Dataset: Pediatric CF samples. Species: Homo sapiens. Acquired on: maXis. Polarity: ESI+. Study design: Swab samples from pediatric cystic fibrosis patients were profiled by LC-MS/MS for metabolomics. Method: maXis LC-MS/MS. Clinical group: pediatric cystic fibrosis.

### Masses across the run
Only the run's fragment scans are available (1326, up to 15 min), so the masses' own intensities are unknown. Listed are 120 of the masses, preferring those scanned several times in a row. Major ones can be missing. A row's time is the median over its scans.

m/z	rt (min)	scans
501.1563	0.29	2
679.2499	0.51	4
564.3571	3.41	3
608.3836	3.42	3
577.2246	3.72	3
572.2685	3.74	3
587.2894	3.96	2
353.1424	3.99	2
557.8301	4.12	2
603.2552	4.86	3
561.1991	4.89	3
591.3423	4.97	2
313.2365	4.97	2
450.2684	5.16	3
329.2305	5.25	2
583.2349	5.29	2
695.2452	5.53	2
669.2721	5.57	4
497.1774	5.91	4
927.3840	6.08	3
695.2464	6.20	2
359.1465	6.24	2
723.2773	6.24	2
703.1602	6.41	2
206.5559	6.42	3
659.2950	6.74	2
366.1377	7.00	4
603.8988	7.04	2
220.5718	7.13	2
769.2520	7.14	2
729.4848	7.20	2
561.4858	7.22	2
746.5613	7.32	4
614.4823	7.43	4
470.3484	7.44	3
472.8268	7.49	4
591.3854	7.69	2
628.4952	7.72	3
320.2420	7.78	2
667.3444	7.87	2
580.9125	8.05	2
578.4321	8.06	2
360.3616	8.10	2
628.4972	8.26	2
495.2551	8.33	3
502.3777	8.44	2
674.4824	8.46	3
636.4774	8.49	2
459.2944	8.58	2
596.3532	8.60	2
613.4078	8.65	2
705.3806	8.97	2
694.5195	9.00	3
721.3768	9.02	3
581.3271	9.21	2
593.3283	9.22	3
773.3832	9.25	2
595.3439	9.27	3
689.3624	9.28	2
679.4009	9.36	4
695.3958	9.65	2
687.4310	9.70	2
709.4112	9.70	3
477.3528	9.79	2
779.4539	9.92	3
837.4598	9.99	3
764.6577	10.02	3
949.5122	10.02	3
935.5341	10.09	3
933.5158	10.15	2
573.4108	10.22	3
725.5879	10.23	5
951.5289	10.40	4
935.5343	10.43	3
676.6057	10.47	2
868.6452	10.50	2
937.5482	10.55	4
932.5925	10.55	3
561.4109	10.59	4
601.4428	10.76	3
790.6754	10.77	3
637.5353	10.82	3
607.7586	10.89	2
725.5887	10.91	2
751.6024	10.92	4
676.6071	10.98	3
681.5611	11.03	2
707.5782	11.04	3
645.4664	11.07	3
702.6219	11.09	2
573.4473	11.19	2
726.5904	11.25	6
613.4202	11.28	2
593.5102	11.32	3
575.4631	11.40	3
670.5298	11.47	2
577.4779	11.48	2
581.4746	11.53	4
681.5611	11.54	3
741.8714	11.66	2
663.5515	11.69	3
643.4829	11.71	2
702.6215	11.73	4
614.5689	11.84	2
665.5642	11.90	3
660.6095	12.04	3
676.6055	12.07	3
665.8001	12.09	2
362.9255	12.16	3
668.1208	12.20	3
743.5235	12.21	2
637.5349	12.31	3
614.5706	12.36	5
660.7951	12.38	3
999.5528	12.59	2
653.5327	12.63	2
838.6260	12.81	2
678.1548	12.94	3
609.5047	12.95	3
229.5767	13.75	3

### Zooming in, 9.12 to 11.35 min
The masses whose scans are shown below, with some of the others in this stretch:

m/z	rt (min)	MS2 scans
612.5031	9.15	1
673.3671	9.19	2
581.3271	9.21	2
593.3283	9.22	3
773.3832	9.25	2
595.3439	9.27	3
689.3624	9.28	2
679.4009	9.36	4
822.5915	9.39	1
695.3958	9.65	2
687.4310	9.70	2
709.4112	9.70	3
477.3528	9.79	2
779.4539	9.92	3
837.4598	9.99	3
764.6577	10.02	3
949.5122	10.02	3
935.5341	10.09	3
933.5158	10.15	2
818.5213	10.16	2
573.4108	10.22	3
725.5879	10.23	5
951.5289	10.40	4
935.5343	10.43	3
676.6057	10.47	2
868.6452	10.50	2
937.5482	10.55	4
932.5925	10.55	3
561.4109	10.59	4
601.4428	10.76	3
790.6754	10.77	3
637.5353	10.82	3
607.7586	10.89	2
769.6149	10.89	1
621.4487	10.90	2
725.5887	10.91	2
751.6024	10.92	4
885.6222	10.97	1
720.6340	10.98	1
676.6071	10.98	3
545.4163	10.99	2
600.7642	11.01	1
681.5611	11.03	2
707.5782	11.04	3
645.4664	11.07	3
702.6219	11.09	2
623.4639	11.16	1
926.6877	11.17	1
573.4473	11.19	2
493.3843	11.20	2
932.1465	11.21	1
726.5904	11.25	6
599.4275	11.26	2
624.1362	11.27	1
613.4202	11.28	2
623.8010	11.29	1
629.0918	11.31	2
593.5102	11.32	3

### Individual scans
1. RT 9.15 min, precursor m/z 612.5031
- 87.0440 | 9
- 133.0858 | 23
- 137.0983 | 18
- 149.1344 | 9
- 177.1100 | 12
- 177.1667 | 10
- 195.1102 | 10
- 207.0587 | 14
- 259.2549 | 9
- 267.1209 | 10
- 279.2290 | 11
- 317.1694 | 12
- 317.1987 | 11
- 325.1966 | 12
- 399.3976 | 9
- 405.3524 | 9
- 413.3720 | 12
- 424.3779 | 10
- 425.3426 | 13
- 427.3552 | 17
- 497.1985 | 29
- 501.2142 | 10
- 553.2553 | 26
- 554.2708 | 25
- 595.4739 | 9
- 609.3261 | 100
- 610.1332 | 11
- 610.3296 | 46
Ion formula probably C32H70NO9+. Some main peaks are unassigned, so the spectrum may be mixed.

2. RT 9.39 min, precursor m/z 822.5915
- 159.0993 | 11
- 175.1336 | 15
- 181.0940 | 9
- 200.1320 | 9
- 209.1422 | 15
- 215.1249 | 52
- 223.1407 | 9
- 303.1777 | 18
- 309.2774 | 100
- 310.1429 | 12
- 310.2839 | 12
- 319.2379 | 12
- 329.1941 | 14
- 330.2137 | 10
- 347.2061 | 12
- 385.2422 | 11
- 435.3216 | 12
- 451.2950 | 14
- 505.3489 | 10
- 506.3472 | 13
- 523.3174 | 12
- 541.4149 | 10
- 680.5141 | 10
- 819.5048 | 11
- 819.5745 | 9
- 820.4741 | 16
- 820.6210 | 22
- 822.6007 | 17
Not annotated.

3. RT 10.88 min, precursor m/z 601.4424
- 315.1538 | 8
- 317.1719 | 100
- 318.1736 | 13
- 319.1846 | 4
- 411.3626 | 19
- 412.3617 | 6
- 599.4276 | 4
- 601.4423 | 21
Ion formula probably C37H61O6+. A better scan would help confirm this.

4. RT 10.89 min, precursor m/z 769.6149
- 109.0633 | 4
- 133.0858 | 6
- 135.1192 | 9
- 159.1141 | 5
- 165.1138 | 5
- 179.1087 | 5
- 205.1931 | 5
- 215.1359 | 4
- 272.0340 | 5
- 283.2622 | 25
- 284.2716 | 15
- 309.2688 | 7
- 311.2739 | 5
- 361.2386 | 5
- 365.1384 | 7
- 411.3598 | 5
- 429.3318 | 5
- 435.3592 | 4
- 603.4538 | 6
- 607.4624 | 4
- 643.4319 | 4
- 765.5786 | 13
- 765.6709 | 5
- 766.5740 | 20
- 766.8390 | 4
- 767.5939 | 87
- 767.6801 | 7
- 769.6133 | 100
Ion formula probably C43H86NaO9+. This ion alone may not settle the call.

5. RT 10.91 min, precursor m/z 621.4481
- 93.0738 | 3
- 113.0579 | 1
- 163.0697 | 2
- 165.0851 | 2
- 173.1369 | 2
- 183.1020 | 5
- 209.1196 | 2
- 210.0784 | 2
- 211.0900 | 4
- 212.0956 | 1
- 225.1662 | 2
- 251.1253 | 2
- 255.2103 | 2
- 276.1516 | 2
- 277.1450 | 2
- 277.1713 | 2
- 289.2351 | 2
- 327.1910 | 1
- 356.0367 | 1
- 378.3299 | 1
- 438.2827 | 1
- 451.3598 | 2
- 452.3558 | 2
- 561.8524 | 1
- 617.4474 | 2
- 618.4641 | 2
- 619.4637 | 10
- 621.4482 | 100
Ion formula probably C38H62NaO5+. This ion alone may not settle the call.

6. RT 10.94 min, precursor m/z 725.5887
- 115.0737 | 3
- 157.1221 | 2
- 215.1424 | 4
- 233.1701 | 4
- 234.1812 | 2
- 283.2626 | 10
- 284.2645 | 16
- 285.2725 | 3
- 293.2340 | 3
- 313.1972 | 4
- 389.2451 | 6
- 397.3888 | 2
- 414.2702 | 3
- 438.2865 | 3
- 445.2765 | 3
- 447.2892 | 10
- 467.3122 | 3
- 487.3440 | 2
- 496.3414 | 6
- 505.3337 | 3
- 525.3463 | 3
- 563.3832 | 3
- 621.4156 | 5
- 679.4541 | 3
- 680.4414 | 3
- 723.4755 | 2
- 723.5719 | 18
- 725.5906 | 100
Ion formula probably C41H82NaO8+. This ion alone may not settle the call.

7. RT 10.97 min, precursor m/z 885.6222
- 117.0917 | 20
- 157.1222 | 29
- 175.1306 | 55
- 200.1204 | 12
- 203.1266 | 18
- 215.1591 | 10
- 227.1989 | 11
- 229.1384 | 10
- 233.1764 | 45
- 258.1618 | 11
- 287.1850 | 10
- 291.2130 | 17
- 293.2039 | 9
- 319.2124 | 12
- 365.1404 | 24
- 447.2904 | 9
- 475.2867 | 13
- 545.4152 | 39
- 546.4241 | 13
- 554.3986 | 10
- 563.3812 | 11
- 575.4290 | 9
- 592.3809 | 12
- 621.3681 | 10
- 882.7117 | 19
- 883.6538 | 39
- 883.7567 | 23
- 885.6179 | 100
By mass alone: 157.1222 C9H17O2+.

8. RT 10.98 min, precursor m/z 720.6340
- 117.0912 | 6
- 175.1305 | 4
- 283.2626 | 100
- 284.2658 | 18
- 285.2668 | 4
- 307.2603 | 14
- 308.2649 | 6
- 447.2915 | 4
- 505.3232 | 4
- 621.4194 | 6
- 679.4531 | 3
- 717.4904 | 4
Tentatively CCCCCCCCCCCCCCCC(=O)OCCOCCOCCOCCOCCOCCOCCCCCCCCCCCCC or a related isomer (C41H82O8, [M+NH4]+). A better scan would help confirm this. (p = 0.57).
Annotated peaks:
  m/z 117.0912 C6H13O2+
  m/z 283.2626 C18H35O2+

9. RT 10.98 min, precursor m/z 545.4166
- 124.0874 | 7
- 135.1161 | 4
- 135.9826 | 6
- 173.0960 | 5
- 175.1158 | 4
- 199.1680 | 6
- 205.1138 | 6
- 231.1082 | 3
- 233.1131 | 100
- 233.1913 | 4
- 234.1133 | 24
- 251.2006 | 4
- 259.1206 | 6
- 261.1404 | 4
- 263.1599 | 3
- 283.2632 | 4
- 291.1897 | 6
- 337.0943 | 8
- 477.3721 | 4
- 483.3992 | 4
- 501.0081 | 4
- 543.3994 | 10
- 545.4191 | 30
Ion C32H58NaO5+, likely [M+Na]+ of C32H58O5; structure open. A better scan would help confirm this. (p = 0.77).
Annotated peaks:
  m/z 135.1161 C10H15+
  m/z 173.0960 C12H13O+
  m/z 199.1680 C12H23O2+
  m/z 233.1131 C12H18NaO3+
  m/z 545.4191 C32H58NaO5+ (precursor)

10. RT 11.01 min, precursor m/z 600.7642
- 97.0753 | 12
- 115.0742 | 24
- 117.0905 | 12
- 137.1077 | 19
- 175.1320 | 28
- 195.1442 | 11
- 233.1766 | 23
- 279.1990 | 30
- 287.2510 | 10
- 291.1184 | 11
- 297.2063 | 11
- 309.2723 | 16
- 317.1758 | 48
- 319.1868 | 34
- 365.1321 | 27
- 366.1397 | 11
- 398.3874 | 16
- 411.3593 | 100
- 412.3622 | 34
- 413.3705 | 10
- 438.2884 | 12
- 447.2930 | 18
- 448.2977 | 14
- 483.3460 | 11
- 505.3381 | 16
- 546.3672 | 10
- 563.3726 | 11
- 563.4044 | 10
By mass alone: 137.1077 C8H13N2+, 97.0753 C5H9N2+.

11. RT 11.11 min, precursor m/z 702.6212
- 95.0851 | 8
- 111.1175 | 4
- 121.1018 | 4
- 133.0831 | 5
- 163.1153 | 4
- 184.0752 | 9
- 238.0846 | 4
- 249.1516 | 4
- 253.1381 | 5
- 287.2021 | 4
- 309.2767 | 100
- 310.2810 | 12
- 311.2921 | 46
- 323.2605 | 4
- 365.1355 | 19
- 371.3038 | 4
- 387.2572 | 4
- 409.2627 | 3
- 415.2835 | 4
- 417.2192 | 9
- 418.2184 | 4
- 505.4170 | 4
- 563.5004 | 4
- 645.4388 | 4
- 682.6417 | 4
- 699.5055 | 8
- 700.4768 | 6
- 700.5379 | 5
Ion formula probably C41H84NO7+. This ion alone may not settle the call. (p = 0.63).
Annotated peaks:
  m/z 95.0851 C7H11+
  m/z 121.1018 C9H13+
  m/z 309.2767 C20H37O2+
  m/z 311.2921 C20H39O2+

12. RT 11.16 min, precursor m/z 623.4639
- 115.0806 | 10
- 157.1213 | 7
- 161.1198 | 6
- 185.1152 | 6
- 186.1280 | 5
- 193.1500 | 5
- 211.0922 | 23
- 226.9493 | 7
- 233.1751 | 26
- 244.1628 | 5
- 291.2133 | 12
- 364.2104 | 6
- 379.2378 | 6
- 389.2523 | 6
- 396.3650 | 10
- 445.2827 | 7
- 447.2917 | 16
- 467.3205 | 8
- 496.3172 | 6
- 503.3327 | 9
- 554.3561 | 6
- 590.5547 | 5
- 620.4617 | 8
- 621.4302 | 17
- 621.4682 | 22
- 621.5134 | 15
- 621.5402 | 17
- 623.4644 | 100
Ion formula probably C38H64NaO5+. This ion alone may not settle the call.

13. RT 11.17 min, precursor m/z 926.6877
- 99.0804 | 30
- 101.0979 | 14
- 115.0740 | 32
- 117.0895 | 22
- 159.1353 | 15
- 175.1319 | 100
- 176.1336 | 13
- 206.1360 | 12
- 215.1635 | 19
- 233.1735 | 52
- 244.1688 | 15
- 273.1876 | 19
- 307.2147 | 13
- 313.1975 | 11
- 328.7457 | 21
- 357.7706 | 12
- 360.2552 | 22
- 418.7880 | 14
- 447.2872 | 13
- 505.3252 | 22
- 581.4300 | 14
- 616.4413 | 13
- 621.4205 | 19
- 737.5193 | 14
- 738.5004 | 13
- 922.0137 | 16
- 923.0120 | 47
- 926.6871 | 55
By mass alone: 99.0804 C6H11O+.

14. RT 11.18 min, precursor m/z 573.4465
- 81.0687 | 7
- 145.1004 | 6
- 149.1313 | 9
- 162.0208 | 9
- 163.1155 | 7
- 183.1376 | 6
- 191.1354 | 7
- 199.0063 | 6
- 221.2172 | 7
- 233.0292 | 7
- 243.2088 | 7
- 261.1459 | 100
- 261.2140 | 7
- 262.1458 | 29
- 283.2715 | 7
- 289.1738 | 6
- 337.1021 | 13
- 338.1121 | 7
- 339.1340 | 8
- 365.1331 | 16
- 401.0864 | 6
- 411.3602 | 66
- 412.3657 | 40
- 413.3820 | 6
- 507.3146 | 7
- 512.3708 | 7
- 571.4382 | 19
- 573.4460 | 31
Ion formula probably C36H61O5+. A better scan would help confirm this.

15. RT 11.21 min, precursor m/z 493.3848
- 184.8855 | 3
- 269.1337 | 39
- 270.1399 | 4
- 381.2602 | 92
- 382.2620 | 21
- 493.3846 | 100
Ion C28H54NaO5+, likely [M+Na]+ of C28H54O5; structure open. A better scan would help confirm this. (p = 0.89).
Annotated peaks:
  m/z 269.1337 C12H22NaO5+
  m/z 381.2602 C20H38NaO5+ (C8H16 lost)
  m/z 493.3846 C28H54NaO5+ (precursor)

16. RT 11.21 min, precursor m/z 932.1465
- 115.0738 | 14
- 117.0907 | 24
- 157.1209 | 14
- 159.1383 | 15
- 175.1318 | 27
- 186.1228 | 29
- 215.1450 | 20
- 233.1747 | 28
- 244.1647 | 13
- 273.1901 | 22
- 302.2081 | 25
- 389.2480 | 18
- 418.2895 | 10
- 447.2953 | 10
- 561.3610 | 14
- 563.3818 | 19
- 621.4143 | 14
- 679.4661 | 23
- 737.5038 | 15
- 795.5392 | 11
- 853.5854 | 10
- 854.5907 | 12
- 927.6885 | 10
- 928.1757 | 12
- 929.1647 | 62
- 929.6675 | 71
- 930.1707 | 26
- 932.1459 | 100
By mass alone: 159.1383 C9H19O2+, 117.0907 C6H13O2+.

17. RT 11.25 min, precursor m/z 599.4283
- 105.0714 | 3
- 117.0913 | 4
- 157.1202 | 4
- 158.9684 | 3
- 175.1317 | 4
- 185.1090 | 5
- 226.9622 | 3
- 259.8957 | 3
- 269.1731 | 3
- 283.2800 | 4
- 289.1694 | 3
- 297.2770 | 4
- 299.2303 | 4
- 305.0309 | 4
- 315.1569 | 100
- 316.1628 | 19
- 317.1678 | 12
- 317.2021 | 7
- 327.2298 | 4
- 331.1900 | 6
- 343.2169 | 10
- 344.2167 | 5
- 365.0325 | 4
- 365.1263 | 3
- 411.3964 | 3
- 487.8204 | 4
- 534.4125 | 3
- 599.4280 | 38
Ion C37H59O6+, likely [M+H]+ of C37H58O6; structure open. (p = 0.77).
Annotated peaks:
  m/z 315.1569 C19H23O4+
  m/z 327.2298 C22H31O2+
  m/z 331.1900 C20H27O4+
  m/z 599.4280 C37H59O6+ (precursor)

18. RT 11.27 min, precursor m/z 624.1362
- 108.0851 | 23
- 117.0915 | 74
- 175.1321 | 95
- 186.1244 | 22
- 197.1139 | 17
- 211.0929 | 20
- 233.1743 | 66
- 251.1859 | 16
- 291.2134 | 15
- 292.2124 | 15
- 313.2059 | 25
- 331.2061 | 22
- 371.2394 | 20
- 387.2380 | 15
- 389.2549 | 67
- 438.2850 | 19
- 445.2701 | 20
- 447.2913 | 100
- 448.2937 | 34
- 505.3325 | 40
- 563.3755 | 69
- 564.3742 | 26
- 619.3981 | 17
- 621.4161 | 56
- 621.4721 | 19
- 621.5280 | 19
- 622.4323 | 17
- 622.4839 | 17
By mass alone: 117.0915 C6H13O2+.

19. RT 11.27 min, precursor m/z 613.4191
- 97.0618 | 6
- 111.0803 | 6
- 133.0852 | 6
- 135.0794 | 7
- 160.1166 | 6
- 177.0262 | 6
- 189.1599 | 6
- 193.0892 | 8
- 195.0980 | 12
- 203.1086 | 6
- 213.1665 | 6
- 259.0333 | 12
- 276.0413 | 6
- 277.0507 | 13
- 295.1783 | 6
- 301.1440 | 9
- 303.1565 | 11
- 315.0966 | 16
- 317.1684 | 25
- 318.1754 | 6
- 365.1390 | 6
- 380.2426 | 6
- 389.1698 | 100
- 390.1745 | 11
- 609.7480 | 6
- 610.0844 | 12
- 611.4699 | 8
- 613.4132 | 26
By mass alone: 111.0803 C7H11O+.

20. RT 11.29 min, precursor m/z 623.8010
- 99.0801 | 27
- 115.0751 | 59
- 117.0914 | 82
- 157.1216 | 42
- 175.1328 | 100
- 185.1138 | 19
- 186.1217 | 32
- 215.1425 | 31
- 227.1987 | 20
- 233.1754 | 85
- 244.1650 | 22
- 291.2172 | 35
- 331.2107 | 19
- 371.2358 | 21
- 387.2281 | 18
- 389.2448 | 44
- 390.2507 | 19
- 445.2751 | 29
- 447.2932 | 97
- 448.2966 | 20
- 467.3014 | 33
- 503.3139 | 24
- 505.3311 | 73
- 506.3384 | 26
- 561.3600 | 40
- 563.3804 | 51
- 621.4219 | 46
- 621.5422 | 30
By mass alone: 117.0914 C6H13O2+, 115.0751 C6H11O2+, 99.0801 C6H11O+.

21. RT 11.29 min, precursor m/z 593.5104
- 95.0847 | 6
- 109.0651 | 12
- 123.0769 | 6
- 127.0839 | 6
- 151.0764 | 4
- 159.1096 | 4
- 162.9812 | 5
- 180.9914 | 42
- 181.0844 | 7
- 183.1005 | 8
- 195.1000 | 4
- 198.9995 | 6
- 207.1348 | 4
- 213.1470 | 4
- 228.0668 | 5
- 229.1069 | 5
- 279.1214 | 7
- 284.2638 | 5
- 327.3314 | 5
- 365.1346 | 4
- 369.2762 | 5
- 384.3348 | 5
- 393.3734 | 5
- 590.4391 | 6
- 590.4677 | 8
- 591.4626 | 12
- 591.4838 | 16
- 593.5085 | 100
Ion formula probably C35H70NaO5+. This ion alone may not settle the call.

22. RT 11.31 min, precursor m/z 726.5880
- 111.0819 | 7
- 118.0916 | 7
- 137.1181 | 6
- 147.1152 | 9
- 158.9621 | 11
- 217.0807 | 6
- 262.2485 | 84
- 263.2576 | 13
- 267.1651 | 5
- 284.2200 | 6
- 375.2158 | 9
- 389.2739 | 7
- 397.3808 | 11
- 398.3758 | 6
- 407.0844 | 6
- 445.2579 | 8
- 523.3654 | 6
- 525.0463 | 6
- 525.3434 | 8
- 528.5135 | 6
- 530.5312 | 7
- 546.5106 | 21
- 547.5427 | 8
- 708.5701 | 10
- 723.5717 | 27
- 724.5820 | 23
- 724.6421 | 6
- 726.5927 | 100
Ion formula C42H80NO8+; adduct and structure open. A better scan would help confirm this.

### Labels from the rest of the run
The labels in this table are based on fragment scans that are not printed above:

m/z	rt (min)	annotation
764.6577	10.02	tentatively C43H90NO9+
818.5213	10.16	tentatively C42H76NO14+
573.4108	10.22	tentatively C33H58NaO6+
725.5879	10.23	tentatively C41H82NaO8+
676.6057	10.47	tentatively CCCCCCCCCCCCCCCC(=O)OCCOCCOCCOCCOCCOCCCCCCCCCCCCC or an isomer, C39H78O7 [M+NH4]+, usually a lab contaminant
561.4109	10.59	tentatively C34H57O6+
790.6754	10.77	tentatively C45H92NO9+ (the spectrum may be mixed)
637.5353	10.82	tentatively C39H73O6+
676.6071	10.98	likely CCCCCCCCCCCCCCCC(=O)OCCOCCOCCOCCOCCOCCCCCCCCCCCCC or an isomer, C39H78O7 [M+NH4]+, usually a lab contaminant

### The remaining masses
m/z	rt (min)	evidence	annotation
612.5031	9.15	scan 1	tentatively C32H70NO9+ (the spectrum may be mixed)
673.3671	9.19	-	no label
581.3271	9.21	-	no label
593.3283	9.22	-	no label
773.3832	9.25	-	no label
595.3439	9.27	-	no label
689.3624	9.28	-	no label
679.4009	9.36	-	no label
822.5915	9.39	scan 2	no label
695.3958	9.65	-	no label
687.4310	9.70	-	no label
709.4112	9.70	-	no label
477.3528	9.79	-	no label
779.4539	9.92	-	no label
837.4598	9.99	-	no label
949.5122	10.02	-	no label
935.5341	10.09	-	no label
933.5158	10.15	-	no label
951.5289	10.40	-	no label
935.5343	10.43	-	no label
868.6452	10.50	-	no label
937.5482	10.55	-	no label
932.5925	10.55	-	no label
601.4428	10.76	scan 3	tentatively C37H61O6+
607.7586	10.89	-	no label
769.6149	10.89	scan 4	tentatively C43H86NaO9+
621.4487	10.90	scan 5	tentatively C38H62NaO5+
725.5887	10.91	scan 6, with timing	probably [M+Na]+ of the molecule that gives 720.6340 (C41H82O8), usually a lab contaminant
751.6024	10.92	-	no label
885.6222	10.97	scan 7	no label
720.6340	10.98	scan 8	tentatively CCCCCCCCCCCCCCCC(=O)OCCOCCOCCOCCOCCOCCOCCCCCCCCCCCCC or an isomer, C41H82O8 [M+NH4]+, usually a lab contaminant
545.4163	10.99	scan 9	probably C32H58O5 [M+Na]+
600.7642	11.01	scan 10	no label
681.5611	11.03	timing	probably [M+Na]+ of the molecule that gives 676.6071 (C39H78O7), usually a lab contaminant
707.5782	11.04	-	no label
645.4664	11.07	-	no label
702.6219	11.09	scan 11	tentatively C41H84NO7+
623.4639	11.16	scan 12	tentatively C38H64NaO5+
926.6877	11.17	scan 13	no label
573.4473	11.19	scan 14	tentatively C36H61O5+
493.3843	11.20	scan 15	probably C28H54O5 [M+Na]+
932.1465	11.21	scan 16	no label
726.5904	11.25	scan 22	probably C42H80NO8+
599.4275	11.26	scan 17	probably C37H58O6 [M+H]+
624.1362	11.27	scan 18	no label
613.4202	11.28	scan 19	no label
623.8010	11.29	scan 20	no label
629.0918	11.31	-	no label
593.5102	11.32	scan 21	tentatively C35H70NaO5+

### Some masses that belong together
- At 10.98 min, 2 masses probably come from one molecule, tentatively CCCCCCCCCCCCCCCC(=O)OCCOCCOCCOCCOCCOCCOCCCCCCCCCCCCC or an isomer (C41H82O8), usually a lab contaminant: 720.6340 [M+NH4]+ and 725.5887 [M+Na]+.
- At 10.98 min, 2 masses probably come from one molecule, likely CCCCCCCCCCCCCCCC(=O)OCCOCCOCCOCCOCCOCCCCCCCCCCCCC or an isomer (C39H78O7), usually a lab contaminant: 676.6071 [M+NH4]+ and 681.5611 [M+Na]+.